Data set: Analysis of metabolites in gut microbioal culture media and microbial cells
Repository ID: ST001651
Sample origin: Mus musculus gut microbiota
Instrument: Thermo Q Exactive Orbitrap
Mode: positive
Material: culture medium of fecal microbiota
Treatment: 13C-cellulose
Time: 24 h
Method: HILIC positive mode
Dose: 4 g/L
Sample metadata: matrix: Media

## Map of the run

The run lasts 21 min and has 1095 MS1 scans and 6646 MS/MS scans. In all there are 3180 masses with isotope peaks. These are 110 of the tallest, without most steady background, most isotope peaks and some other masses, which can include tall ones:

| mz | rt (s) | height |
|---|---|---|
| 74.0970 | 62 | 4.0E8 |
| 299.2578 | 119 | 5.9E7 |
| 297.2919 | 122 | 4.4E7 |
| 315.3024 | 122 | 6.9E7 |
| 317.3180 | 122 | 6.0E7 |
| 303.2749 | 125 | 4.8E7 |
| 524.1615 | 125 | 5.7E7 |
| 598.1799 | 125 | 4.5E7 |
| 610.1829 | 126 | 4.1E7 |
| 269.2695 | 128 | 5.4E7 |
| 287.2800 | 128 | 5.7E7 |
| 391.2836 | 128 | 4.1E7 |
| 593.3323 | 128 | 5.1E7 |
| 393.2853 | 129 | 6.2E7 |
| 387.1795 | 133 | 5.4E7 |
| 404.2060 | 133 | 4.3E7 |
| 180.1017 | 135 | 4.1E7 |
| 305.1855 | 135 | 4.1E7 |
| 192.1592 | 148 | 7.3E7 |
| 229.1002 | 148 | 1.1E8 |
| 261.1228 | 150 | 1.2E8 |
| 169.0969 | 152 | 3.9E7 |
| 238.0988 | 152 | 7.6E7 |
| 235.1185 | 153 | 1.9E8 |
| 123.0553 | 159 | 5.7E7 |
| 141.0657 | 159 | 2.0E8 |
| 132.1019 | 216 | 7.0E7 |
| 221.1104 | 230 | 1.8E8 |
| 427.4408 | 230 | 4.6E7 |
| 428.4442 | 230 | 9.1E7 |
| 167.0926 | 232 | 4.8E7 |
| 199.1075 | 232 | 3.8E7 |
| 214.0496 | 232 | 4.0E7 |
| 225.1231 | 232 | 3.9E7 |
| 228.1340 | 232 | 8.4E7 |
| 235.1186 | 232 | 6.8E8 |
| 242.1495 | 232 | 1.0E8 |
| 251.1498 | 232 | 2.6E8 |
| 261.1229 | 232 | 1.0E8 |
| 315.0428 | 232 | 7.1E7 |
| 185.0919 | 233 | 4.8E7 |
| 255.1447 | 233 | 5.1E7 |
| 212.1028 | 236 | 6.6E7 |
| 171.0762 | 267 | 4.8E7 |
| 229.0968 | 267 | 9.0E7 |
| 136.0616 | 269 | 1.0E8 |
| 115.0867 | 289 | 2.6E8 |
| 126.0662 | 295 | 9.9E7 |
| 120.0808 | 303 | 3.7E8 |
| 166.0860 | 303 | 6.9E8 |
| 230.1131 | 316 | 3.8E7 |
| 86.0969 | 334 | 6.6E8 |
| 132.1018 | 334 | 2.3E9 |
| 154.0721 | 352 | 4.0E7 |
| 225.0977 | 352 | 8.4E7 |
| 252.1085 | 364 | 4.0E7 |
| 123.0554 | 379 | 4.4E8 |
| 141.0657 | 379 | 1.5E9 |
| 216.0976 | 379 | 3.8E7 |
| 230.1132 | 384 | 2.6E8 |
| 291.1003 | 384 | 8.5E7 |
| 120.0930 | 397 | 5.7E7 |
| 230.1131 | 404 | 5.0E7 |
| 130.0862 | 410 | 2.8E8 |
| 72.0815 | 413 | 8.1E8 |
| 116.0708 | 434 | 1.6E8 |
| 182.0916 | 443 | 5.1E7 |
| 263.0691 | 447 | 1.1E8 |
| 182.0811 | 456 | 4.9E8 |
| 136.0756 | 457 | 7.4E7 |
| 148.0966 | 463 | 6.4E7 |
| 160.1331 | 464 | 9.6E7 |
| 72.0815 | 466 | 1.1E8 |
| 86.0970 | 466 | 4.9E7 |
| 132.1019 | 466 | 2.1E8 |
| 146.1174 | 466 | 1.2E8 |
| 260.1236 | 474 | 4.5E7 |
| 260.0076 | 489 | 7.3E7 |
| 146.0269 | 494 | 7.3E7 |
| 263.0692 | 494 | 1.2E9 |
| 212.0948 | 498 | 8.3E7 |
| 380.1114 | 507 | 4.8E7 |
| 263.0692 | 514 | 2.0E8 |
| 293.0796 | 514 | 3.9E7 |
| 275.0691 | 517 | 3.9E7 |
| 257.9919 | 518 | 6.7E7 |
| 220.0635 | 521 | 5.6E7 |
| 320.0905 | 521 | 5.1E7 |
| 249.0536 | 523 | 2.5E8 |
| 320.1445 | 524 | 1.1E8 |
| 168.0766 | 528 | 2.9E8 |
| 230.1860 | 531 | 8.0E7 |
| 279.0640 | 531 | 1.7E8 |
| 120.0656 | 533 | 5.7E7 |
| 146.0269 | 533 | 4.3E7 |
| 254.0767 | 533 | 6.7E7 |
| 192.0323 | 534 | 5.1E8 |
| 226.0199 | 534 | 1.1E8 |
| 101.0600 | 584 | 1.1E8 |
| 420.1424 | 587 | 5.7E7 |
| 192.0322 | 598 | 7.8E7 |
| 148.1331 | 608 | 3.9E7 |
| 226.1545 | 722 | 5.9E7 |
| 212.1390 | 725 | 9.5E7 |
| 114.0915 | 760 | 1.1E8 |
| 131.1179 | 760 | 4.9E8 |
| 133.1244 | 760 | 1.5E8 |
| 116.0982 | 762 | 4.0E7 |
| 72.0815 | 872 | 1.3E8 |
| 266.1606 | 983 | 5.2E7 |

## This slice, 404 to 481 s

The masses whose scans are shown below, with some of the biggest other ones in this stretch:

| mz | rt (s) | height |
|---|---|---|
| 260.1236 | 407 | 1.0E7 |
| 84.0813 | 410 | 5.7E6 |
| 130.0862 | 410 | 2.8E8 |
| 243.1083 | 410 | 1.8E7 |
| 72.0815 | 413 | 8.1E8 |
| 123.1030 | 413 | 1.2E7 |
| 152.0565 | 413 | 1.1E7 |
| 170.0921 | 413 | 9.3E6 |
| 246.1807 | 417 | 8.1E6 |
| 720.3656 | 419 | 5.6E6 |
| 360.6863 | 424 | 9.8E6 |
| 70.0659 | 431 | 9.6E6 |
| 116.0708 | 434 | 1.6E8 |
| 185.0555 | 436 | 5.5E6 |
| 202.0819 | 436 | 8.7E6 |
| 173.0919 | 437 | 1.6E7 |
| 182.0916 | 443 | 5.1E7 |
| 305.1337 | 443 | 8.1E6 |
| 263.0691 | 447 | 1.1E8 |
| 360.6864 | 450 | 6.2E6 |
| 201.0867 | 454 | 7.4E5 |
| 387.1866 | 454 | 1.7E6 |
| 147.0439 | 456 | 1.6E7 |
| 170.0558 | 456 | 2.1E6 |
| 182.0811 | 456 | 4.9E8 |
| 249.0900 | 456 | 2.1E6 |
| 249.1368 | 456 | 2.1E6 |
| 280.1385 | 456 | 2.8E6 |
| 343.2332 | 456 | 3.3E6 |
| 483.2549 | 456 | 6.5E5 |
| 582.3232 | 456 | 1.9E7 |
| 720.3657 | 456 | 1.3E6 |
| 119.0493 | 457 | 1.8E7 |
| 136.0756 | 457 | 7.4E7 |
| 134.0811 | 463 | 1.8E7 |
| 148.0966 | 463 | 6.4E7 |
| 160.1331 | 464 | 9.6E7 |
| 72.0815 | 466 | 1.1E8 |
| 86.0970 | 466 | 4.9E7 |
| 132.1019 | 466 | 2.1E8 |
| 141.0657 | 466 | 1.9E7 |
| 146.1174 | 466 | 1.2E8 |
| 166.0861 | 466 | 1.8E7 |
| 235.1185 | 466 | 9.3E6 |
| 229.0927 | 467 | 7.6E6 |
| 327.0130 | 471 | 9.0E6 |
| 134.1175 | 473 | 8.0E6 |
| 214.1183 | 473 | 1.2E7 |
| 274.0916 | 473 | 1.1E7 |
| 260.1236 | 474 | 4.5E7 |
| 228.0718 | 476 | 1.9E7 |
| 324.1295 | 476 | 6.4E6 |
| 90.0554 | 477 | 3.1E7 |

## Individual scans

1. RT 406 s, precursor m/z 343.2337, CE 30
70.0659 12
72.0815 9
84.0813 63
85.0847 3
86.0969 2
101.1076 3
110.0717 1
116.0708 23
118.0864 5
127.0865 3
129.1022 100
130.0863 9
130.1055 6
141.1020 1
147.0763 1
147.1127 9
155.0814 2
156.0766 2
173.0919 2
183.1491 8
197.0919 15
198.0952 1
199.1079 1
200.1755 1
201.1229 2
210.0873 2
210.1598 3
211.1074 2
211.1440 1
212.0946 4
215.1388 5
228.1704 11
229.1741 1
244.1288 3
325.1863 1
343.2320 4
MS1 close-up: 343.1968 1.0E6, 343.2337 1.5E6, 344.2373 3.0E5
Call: Tentatively Lys-Val-Pro, CC(C)C(NC(=O)C(N)CCCCN)C(=O)N1CCCC1C(=O)O or a related isomer (C16H30N4O4, [M+H]+). Estimated probability 0.67.
Peak assignments: 70.0659 = C4H8N+ | 72.0815 = C4H10N+ | 84.0813 = C5H10N+ | 116.0708 = C5H10NO2+ | 118.0864 = C5H12NO2+ | 129.1022 = C6H13N2O+ | 130.0863 = C6H12NO2+ | 147.1127 = C6H15N2O2+ | 183.1491 = C10H19N2O+ | 197.0919 = C9H13N2O3+ | 215.1388 = C10H19N2O3+ | 228.1704 = C11H22N3O2+ | 343.2320 = precursor

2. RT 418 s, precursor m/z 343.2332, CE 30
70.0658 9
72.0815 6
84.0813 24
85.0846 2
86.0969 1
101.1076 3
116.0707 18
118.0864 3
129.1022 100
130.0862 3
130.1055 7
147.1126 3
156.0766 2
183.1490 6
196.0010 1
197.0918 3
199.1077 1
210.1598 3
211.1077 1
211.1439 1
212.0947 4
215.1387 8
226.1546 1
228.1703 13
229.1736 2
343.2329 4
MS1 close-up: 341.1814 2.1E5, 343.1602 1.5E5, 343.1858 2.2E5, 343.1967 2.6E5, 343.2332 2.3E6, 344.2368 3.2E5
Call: Tentatively Lys-Val-Pro, CC(C)C(NC(=O)C(N)CCCCN)C(=O)N1CCCC1C(=O)O or a related isomer (C16H30N4O4, [M+H]+). Estimated probability 0.68. Class: Carboxylic acids and derivatives.
Peak assignments: 70.0658 = C4H8N+ | 72.0815 = C4H10N+ | 84.0813 = C5H10N+ | 116.0707 = C5H10NO2+ | 129.1022 = C6H13N2O+ | 183.1490 = C10H19N2O+ | 215.1387 = C10H19N2O3+ | 228.1703 = C11H22N3O2+ | 343.2329 = precursor

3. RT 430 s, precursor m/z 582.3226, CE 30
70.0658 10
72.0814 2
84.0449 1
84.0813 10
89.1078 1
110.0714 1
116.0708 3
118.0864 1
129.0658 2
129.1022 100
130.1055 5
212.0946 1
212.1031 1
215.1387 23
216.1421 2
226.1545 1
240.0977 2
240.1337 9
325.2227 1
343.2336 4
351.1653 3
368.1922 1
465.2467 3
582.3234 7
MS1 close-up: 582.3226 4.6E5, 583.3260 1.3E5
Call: C26H44N7O8+; most likely C26H43N7O8 as [M+H]+. No structure assigned. Estimated probability 0.92.
Structure candidates for C26H43N7O8 [M+H]+, most likely first: CC(C)C(NC(=O)C1CCCN1C(=O)C(CCCCN)NC(=O)C(CCC(N)=O)NC(=O)C1CCC(=O)N1)C(=O)O (in silico), p=21% | something else, p=79%
Peak assignments: 70.0658 = C4H8N+ | 84.0813 = C5H10N+ | 129.1022 = C6H13N2O+ | 215.1387 = C10H19N2O3+ | 240.1337 = C11H18N3O3+ | 343.2336 = C16H31N4O4+ | 582.3234 = precursor

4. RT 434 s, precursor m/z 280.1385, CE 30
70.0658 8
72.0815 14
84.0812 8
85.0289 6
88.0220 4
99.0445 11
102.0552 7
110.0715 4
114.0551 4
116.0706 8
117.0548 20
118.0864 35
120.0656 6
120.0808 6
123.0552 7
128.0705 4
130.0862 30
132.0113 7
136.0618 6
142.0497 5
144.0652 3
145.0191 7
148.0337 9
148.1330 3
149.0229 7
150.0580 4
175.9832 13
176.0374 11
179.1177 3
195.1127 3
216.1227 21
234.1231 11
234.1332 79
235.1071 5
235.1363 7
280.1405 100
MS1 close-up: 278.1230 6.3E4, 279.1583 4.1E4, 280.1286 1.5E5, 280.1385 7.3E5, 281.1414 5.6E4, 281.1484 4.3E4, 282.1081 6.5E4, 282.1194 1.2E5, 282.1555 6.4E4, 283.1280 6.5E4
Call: C11H22NO7+; most likely C11H21NO7 as [M+H]+. No structure assigned. Estimated probability 0.95.
Peak assignments: 70.0658 = C4H8N+ | 72.0815 = C4H10N+ | 84.0812 = C5H10N+ | 85.0289 = C4H5O2+ | 99.0445 = C5H7O2+ | 102.0552 = C4H8NO2+ | 114.0551 = C5H8NO2+ | 116.0706 = C5H10NO2+ | 117.0548 = C5H9O3+ | 118.0864 = C5H12NO2+ | 120.0656 = C4H10NO3+ | 120.0808 = C8H10N+ | 128.0705 = C6H10NO2+ | 130.0862 = C6H12NO2+ | 142.0497 = C6H8NO3+ | 144.0652 = C6H10NO3+ | 148.1330 = C7H18NO2+ | 149.0229 = C8H5O3+ | 216.1227 = C10H18NO4+ loss of CH2O2 + H2O | 234.1332 = C10H20NO5+ loss of CH2O2 | 280.1405 = precursor

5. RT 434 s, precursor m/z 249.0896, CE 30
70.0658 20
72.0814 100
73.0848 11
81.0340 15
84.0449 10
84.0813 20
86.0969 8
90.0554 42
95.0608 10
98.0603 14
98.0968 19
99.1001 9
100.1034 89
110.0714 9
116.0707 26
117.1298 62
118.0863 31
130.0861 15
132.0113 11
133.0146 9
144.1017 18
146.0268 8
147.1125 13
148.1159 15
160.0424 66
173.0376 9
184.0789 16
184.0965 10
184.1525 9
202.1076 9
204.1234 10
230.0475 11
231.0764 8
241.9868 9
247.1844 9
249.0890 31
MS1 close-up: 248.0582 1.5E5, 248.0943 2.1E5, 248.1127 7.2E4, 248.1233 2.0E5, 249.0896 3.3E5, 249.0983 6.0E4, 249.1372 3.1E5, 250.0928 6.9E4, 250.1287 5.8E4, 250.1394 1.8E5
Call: By mass alone: 147.1125 C6H15N2O2+, 118.0863 C5H12NO2+, 116.0707 C5H10NO2+, 98.0968 C6H12N+, 98.0603 C5H8NO+, 95.0608 C5H7N2+, 90.0554 C3H8NO2+, 86.0969 C5H12N+, 84.0813 C5H10N+, 84.0449 C4H6NO+, 81.0340 C5H5O+, 72.0814 C4H10N+, 70.0658 C4H8N+. The spectrum may be mixed.

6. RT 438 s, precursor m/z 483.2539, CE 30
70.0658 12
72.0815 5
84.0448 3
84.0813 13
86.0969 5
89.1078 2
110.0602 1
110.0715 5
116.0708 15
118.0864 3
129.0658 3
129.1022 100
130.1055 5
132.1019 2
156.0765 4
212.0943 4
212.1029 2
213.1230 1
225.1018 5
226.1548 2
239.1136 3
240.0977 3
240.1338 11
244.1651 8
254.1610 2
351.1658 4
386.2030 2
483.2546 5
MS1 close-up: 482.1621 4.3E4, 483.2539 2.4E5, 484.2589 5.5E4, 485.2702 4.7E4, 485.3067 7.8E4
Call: C21H35N6O7+; most likely C21H34N6O7 as [M+H]+. No structure assigned. Estimated probability 0.95.
Structure candidates for C21H34N6O7 [M+H]+, most likely first: NCCCCC(NC(=O)C(CCC(N)=O)NC(=O)C1CCC(=O)N1)C(=O)N1CCCC1C(=O)O (in silico), p=20% | something else, p=80%
Peak assignments: 70.0658 = C4H8N+ | 72.0815 = C4H10N+ | 84.0813 = C5H10N+ | 86.0969 = C5H12N+ | 110.0715 = C5H8N3+ | 116.0708 = C5H10NO2+ | 129.1022 = C6H13N2O+ | 225.1018 = C14H13N2O+ | 240.1338 = C11H18N3O3+ | 244.1651 = C11H22N3O3+ | 483.2546 = precursor

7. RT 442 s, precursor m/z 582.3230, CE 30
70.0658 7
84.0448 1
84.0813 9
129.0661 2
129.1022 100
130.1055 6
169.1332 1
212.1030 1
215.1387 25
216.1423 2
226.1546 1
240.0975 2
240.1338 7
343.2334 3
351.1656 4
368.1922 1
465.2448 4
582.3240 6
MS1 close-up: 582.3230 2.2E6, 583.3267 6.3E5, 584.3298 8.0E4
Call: C26H44N7O8+; most likely C26H43N7O8 as [M+H]+. No structure assigned. Estimated probability 0.92.
Structure candidates for C26H43N7O8 [M+H]+, most likely first: CC(C)C(NC(=O)C1CCCN1C(=O)C(CCCCN)NC(=O)C(CCC(N)=O)NC(=O)C1CCC(=O)N1)C(=O)O (in silico), p=21% | something else, p=79%
Peak assignments: 70.0658 = C4H8N+ | 84.0813 = C5H10N+ | 129.1022 = C6H13N2O+ | 215.1387 = C10H19N2O3+ | 240.1338 = C11H18N3O3+ | 582.3240 = precursor

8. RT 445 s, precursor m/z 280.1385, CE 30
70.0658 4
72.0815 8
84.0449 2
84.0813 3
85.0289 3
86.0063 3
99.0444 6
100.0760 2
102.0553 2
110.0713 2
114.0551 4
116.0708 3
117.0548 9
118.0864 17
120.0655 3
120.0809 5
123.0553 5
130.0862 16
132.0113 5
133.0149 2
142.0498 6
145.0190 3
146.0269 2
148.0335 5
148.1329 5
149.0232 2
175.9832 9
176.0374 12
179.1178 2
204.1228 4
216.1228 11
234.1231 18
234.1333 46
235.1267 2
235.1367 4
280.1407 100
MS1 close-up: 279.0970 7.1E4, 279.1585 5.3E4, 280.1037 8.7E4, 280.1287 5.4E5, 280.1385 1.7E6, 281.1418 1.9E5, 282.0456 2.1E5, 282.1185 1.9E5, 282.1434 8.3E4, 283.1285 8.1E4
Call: C11H22NO7+; most likely C11H21NO7 as [M+H]+. No structure assigned. Estimated probability 0.95.
Peak assignments: 70.0658 = C4H8N+ | 72.0815 = C4H10N+ | 84.0449 = C4H6NO+ | 84.0813 = C5H10N+ | 85.0289 = C4H5O2+ | 99.0444 = C5H7O2+ | 100.0760 = C5H10NO+ | 102.0553 = C4H8NO2+ | 114.0551 = C5H8NO2+ | 116.0708 = C5H10NO2+ | 117.0548 = C5H9O3+ | 118.0864 = C5H12NO2+ | 120.0655 = C4H10NO3+ | 120.0809 = C8H10N+ | 130.0862 = C6H12NO2+ | 142.0498 = C6H8NO3+ | 148.1329 = C7H18NO2+ | 149.0232 = C8H5O3+ | 204.1228 = C9H18NO4+ loss of C2H4O3 | 216.1228 = C10H18NO4+ loss of CH2O2 + H2O | 234.1333 = C10H20NO5+ loss of CH2O2 | 280.1407 = precursor

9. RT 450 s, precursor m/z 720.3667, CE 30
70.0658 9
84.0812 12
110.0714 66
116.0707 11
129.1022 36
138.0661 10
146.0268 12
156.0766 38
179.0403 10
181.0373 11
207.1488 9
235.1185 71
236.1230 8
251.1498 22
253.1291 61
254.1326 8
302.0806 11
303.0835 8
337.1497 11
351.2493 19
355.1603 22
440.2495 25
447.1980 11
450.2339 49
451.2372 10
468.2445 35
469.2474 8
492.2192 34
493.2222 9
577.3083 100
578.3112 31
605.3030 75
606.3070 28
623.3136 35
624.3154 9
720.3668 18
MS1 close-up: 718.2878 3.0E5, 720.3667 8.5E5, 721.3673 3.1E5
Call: C32H50N9O10+; most likely C32H49N9O10 as [M+H]+. No structure assigned. Estimated probability 0.92.
Peak assignments: 70.0658 = C4H8N+ | 84.0812 = C5H10N+ | 110.0714 = C5H8N3+ | 116.0707 = C5H10NO2+ | 129.1022 = C6H13N2O+ | 138.0661 = C6H8N3O+ | 156.0766 = C6H10N3O2+ | 181.0373 = C8H7NO4+• | 207.1488 = C12H19N2O+ | 577.3083 = C26H41N8O7+ | 605.3030 = C27H41N8O8+ | 623.3136 = C27H43N8O9+ loss of C5H7NO | 720.3668 = precursor

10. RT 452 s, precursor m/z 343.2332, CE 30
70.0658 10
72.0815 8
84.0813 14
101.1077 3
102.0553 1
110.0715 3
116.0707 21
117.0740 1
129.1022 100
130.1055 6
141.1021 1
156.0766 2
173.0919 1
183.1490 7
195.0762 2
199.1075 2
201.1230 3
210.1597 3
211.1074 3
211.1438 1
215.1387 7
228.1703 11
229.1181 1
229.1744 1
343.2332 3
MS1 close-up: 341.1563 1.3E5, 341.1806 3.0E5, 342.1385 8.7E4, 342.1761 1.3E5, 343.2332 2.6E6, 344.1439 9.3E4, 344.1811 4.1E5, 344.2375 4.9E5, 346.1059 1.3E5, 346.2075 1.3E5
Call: Tentatively Lys-Val-Pro, CC(C)C(NC(=O)C(N)CCCCN)C(=O)N1CCCC1C(=O)O or a related isomer (C16H30N4O4, [M+H]+). Estimated probability 0.68.
Peak assignments: 70.0658 = C4H8N+ | 72.0815 = C4H10N+ | 84.0813 = C5H10N+ | 116.0707 = C5H10NO2+ | 129.1022 = C6H13N2O+ | 183.1490 = C10H19N2O+ | 215.1387 = C10H19N2O3+ | 228.1703 = C11H22N3O2+ | 343.2332 = precursor

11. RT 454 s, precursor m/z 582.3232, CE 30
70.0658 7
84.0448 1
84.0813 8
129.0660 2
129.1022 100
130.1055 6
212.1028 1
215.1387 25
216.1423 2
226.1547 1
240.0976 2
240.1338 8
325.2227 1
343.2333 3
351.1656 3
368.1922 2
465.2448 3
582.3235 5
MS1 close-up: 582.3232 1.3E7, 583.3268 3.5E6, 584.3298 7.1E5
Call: C26H44N7O8+; most likely C26H43N7O8 as [M+H]+. No structure assigned. Estimated probability 0.92.
Structure candidates for C26H43N7O8 [M+H]+, most likely first: CC(C)C(NC(=O)C1CCCN1C(=O)C(CCCCN)NC(=O)C(CCC(N)=O)NC(=O)C1CCC(=O)N1)C(=O)O (in silico), p=21% | something else, p=79%
Peak assignments: 70.0658 = C4H8N+ | 84.0813 = C5H10N+ | 129.1022 = C6H13N2O+ | 215.1387 = C10H19N2O3+ | 240.1338 = C11H18N3O3+ | 582.3235 = precursor

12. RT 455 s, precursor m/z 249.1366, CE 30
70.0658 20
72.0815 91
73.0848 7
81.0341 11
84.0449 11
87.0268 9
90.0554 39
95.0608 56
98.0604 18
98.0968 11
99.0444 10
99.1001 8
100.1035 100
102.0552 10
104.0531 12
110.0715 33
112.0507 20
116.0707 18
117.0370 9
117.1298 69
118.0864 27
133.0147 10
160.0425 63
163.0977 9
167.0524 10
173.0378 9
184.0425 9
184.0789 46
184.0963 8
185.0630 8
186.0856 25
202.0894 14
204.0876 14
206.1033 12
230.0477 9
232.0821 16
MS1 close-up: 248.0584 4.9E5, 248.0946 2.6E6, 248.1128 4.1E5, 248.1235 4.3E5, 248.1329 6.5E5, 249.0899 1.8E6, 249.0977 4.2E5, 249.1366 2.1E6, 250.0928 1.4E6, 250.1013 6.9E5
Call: By mass alone: 118.0864 C5H12NO2+, 116.0707 C5H10NO2+, 102.0552 C4H8NO2+, 99.0444 C5H7O2+, 98.0968 C6H12N+, 98.0604 C5H8NO+, 95.0608 C5H7N2+, 90.0554 C3H8NO2+, 84.0449 C4H6NO+, 72.0815 C4H10N+, 70.0658 C4H8N+. The spectrum may be mixed.

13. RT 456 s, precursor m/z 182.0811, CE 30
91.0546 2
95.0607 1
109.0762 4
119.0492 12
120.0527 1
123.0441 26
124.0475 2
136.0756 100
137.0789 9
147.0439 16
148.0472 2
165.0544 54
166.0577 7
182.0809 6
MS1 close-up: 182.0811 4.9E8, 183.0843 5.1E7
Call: Tyrosine, C9H11NO3, [M+H]+, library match (level 2). SMILES NC(Cc1ccc(O)cc1)C(=O)O.
Peak assignments: 91.0546 = C7H7+ loss of C2H5NO3 | 119.0492 = C8H7O+ loss of CH5NO2 | 123.0441 = C7H7O2+ loss of C2H5NO | 136.0756 = C8H10NO+ loss of CH2O2 | 147.0439 = C9H7O2+ loss of H2O + NH3 | 165.0544 = C9H9O3+ loss of NH3 | 182.0809 = precursor

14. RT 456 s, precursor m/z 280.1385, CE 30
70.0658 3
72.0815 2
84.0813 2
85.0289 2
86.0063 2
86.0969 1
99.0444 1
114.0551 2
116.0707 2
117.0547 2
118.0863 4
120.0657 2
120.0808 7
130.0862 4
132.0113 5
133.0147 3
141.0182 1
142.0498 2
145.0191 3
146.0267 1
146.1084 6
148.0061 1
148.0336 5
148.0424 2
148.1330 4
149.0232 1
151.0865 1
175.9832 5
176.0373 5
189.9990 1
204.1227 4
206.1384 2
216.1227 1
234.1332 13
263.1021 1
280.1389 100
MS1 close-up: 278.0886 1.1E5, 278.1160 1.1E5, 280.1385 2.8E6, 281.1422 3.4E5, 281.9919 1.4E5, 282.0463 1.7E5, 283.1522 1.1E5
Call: Ion formula probably C11H22NO7+. Estimated probability 0.82.
Structure candidates for C11H21NO7 [M+H]+, most likely first: CC(C)C(NCC(=O)C(O)C(O)C(O)CO)C(=O)O, p=29% | Fructosyl valine, CC(C)C(NC1(CO)OC(CO)C(O)C1O)C(=O)O, p=8% | CC(C)C(N)C(=O)OCC1OC(O)C(O)C(O)C1O, p=7% | something else, p=56%
Peak assignments: 70.0658 = C4H8N+ | 72.0815 = C4H10N+ | 84.0813 = C5H10N+ | 85.0289 = C4H5O2+ | 86.0969 = C5H12N+ | 99.0444 = C5H7O2+ | 114.0551 = C5H8NO2+ | 116.0707 = C5H10NO2+ | 117.0547 = C5H9O3+ | 118.0863 = C5H12NO2+ | 120.0657 = C4H10NO3+ | 120.0808 = C8H10N+ | 130.0862 = C6H12NO2+ | 141.0182 = C6H5O4+ | 142.0498 = C6H8NO3+ | 148.1330 = C7H18NO2+ | 149.0232 = C8H5O3+ | 204.1227 = C9H18NO4+ loss of C2H4O3 | 206.1384 = C9H20NO4+ loss of C2H2O3 | 216.1227 = C10H18NO4+ loss of CH2O2 + H2O | 234.1332 = C10H20NO5+ loss of CH2O2 | 280.1389 = precursor

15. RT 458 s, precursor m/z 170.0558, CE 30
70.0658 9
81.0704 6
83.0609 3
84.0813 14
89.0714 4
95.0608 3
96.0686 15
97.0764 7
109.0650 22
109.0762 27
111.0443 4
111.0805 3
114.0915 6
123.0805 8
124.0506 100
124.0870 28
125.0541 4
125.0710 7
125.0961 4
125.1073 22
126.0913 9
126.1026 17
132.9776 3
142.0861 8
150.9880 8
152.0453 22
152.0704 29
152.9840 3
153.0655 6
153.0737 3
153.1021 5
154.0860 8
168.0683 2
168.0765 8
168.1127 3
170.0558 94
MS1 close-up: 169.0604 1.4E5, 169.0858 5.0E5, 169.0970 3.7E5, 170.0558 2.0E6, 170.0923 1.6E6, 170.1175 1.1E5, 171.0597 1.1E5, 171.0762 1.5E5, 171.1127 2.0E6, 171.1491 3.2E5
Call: Ion formula probably C6H8N3O3+.

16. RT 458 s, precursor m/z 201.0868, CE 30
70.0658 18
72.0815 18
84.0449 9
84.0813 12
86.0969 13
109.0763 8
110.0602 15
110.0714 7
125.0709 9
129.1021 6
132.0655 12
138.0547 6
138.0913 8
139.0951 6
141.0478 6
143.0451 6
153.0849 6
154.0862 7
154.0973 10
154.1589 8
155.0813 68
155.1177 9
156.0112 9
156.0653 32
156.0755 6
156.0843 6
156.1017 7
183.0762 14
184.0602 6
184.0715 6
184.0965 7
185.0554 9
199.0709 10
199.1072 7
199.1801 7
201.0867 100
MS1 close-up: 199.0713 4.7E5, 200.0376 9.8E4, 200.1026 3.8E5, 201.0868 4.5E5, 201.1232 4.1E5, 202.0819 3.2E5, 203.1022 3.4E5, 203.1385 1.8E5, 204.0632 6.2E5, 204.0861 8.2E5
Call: Ion formula C8H13N2O4+; adduct and structure open. Estimated probability 1.00.
Peak assignments: 70.0658 = C4H8N+ | 72.0815 = C4H10N+ | 84.0449 = C4H6NO+ | 84.0813 = C5H10N+ | 86.0969 = C5H12N+ | 109.0763 = C6H9N2+ loss of C2H4O4 | 110.0602 = C6H8NO+ loss of C2H5NO3 | 125.0709 = C6H9N2O+ loss of C2H4O3 | 129.1021 = C6H13N2O+ loss of C2O3 | 132.0655 = C5H10NO3+ loss of C3H3NO | 138.0547 = C7H8NO2+ loss of CH5NO2 | 143.0451 = C5H7N2O3+ loss of C3H6O | 155.0813 = C7H11N2O2+ loss of CH2O2 | 156.0653 = C7H10NO3+ loss of CH3NO | 183.0762 = C8H11N2O3+ loss of H2O | 184.0602 = C8H10NO4+ loss of NH3 | 185.0554 = C7H9N2O4+ loss of CH4 | 201.0867 = precursor

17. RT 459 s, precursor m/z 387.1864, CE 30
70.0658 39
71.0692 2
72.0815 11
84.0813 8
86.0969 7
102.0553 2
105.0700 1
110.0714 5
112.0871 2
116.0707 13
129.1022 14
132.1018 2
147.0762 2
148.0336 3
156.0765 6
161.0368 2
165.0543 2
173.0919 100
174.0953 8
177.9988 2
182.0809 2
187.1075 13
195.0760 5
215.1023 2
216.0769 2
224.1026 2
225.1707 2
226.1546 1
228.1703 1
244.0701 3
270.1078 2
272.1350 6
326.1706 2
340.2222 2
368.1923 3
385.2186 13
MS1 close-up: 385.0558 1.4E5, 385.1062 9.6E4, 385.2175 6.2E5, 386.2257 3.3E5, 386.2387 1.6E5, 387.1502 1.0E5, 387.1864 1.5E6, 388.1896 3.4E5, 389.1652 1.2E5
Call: C16H27N4O7+; most likely C16H26N4O7 as [M+H]+. No structure assigned. Estimated probability 0.96.
Structure candidates for C16H26N4O7 [M+H]+, most likely first: CC(C)C(N)C(=O)NC(CC(=O)O)C(=O)NCC(=O)N1CCCC1C(=O)O (in silico), p=12% | something else, p=88%
Peak assignments: 70.0658 = C4H8N+ | 72.0815 = C4H10N+ | 84.0813 = C5H10N+ | 86.0969 = C5H12N+ | 110.0714 = C5H8N3+ | 116.0707 = C5H10NO2+ | 129.1022 = C6H13N2O+ | 156.0765 = C6H10N3O2+ | 173.0919 = C7H13N2O3+ | 187.1075 = C8H15N2O3+ | 195.0760 = C9H11N2O3+

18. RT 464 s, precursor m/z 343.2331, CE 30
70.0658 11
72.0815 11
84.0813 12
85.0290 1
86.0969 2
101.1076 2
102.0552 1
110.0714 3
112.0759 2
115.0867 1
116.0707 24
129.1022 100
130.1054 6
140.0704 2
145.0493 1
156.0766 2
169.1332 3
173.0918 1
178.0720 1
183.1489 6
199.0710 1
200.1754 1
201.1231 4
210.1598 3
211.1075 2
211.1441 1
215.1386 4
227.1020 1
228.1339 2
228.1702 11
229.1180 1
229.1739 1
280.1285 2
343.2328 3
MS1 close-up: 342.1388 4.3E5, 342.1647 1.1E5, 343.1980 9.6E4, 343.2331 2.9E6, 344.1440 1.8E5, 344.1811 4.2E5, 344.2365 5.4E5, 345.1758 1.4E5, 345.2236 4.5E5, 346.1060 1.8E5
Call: Tentatively Lys-Val-Pro, CC(C)C(NC(=O)C(N)CCCCN)C(=O)N1CCCC1C(=O)O or a related isomer (C16H30N4O4, [M+H]+). Estimated probability 0.68.
Peak assignments: 70.0658 = C4H8N+ | 72.0815 = C4H10N+ | 84.0813 = C5H10N+ | 116.0707 = C5H10NO2+ | 129.1022 = C6H13N2O+ | 183.1489 = C10H19N2O+ | 228.1702 = C11H22N3O2+ | 343.2328 = precursor

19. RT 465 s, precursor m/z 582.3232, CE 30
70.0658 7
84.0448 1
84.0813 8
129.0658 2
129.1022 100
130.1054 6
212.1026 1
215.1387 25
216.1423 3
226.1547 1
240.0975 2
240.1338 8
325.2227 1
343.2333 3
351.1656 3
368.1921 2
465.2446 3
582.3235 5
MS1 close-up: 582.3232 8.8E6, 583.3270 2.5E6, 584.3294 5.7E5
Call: C26H44N7O8+; most likely C26H43N7O8 as [M+H]+. No structure assigned. Estimated probability 0.92.
Structure candidates for C26H43N7O8 [M+H]+, most likely first: CC(C)C(NC(=O)C1CCCN1C(=O)C(CCCCN)NC(=O)C(CCC(N)=O)NC(=O)C1CCC(=O)N1)C(=O)O (in silico), p=21% | something else, p=79%
Peak assignments: 70.0658 = C4H8N+ | 84.0813 = C5H10N+ | 129.1022 = C6H13N2O+ | 215.1387 = C10H19N2O3+ | 240.1338 = C11H18N3O3+ | 582.3235 = precursor

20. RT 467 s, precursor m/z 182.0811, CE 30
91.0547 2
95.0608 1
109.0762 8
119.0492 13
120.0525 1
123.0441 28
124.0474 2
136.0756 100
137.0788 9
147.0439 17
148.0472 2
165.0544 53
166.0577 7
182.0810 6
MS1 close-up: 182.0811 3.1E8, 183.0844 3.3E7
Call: Neutral formula C9H11NO3 ([M+H]+); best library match Tyrosine, SMILES C(N)(Cc1ccc(O)cc1)C(=O)O.
Peak assignments: 91.0547 = C7H7+ loss of C2H5NO3 | 119.0492 = C8H7O+ loss of CH5NO2 | 123.0441 = C7H7O2+ loss of C2H5NO | 136.0756 = C8H10NO+ loss of CH2O2 | 147.0439 = C9H7O2+ loss of H2O + NH3 | 165.0544 = C9H9O3+ loss of NH3 | 182.0810 = precursor

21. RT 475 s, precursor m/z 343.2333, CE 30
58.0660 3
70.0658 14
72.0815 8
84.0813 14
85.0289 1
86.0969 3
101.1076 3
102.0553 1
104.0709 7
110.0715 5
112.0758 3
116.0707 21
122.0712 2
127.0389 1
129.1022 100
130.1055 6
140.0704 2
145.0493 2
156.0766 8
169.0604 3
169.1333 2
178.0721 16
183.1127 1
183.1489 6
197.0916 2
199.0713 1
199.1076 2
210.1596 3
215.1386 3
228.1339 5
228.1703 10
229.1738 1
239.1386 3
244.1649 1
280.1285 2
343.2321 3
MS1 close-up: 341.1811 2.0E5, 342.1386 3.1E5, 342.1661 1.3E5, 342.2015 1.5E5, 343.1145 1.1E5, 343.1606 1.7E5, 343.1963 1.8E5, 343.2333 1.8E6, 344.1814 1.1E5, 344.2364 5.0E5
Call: Tentatively Lys-Val-Pro, CC(C)C(NC(=O)C(N)CCCCN)C(=O)N1CCCC1C(=O)O or a related isomer (C16H30N4O4, [M+H]+). Estimated probability 0.65. Class: Carboxylic acids and derivatives.
Peak assignments: 70.0658 = C4H8N+ | 72.0815 = C4H10N+ | 84.0813 = C5H10N+ | 104.0709 = C4H10NO2+ | 110.0715 = C5H8N3+ | 116.0707 = C5H10NO2+ | 129.1022 = C6H13N2O+ | 156.0766 = C6H10N3O2+ | 183.1489 = C10H19N2O+ | 228.1339 = C10H18N3O3+ | 228.1703 = C11H22N3O2+ | 343.2321 = precursor

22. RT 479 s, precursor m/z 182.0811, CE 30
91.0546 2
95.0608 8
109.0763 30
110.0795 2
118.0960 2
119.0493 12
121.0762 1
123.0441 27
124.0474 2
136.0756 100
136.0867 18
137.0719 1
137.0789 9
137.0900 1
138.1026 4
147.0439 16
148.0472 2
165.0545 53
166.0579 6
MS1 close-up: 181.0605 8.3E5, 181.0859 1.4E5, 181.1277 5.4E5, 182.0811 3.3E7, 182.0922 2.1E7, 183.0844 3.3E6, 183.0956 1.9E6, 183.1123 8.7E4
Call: Tentatively Tyrosine, NC(Cc1ccc(O)cc1)C(=O)O (C9H11NO3, [M+H]+). Estimated probability 0.52.
Structure candidates for C9H11NO3 [M+H]+, most likely first: Tyrosine, NC(Cc1ccc(O)cc1)C(=O)O, p=52% | something else, p=48%
Peak assignments: 119.0493 = C8H7O+ loss of CH5NO2 | 123.0441 = C7H7O2+ loss of C2H5NO | 136.0756 = C8H10NO+ loss of CH2O2 | 147.0439 = C9H7O2+ loss of H2O + NH3 | 165.0545 = C9H9O3+ loss of NH3

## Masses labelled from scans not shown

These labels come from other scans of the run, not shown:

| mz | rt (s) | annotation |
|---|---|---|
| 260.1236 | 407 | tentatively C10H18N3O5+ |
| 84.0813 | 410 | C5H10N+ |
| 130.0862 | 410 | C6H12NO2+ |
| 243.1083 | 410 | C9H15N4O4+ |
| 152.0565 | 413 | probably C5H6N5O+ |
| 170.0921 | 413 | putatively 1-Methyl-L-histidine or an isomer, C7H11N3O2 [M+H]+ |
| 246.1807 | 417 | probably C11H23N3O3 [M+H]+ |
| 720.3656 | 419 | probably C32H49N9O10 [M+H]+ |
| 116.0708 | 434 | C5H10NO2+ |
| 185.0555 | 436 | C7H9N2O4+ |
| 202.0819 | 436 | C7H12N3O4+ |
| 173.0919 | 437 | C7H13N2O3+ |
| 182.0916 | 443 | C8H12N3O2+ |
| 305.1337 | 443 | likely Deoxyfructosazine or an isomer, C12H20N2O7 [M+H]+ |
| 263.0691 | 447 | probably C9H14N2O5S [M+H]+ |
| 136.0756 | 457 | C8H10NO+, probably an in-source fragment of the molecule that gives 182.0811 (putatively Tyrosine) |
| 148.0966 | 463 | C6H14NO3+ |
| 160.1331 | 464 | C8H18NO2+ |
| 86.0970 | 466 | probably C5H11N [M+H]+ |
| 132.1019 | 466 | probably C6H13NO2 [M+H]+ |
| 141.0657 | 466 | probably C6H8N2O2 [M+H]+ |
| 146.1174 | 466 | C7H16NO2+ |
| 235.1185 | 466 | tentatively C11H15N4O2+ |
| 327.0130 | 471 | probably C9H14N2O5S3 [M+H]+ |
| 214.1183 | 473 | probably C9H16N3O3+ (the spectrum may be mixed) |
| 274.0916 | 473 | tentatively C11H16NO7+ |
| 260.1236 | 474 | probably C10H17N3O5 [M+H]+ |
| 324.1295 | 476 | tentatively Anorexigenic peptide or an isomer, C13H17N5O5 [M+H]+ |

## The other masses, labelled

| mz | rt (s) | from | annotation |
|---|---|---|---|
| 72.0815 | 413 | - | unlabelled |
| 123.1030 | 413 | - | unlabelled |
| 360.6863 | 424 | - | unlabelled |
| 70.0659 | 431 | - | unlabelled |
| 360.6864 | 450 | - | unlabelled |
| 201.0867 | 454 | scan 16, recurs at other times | C8H13N2O4+ (perhaps background, or a peak's tail) |
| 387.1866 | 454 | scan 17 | probably C16H26N4O7 [M+H]+ |
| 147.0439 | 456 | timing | probably an in-source fragment of the molecule that gives 182.0811 (putatively Tyrosine) |
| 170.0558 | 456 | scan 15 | tentatively C6H8N3O3+ |
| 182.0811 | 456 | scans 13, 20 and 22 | putatively Tyrosine, C9H11NO3 [M+H]+ |
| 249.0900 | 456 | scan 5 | unlabelled |
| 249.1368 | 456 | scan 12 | unlabelled |
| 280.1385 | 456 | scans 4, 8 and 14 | probably C11H21NO7 [M+H]+ |
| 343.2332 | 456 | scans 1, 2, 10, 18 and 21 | tentatively Lys-Val-Pro or an isomer, C16H30N4O4 [M+H]+ |
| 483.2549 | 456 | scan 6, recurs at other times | probably C21H34N6O7 [M+H]+ (perhaps background, or a peak's tail) |
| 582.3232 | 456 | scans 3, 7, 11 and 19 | probably C26H43N7O8 [M+H]+ |
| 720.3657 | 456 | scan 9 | probably C32H49N9O10 [M+H]+ |
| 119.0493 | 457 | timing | probably an in-source fragment of the molecule that gives 182.0811 (putatively Tyrosine) |
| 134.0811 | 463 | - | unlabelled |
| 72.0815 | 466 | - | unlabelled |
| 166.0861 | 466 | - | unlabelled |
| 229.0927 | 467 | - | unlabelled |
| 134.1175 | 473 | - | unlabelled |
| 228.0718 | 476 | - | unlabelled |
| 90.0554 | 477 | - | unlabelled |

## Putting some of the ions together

- At 456 s, 4 masses probably come from one molecule, putatively Tyrosine (C9H11NO3): 182.0811 [M+H]+, 119.0493 fragment, 136.0756 fragment and 147.0439 fragment.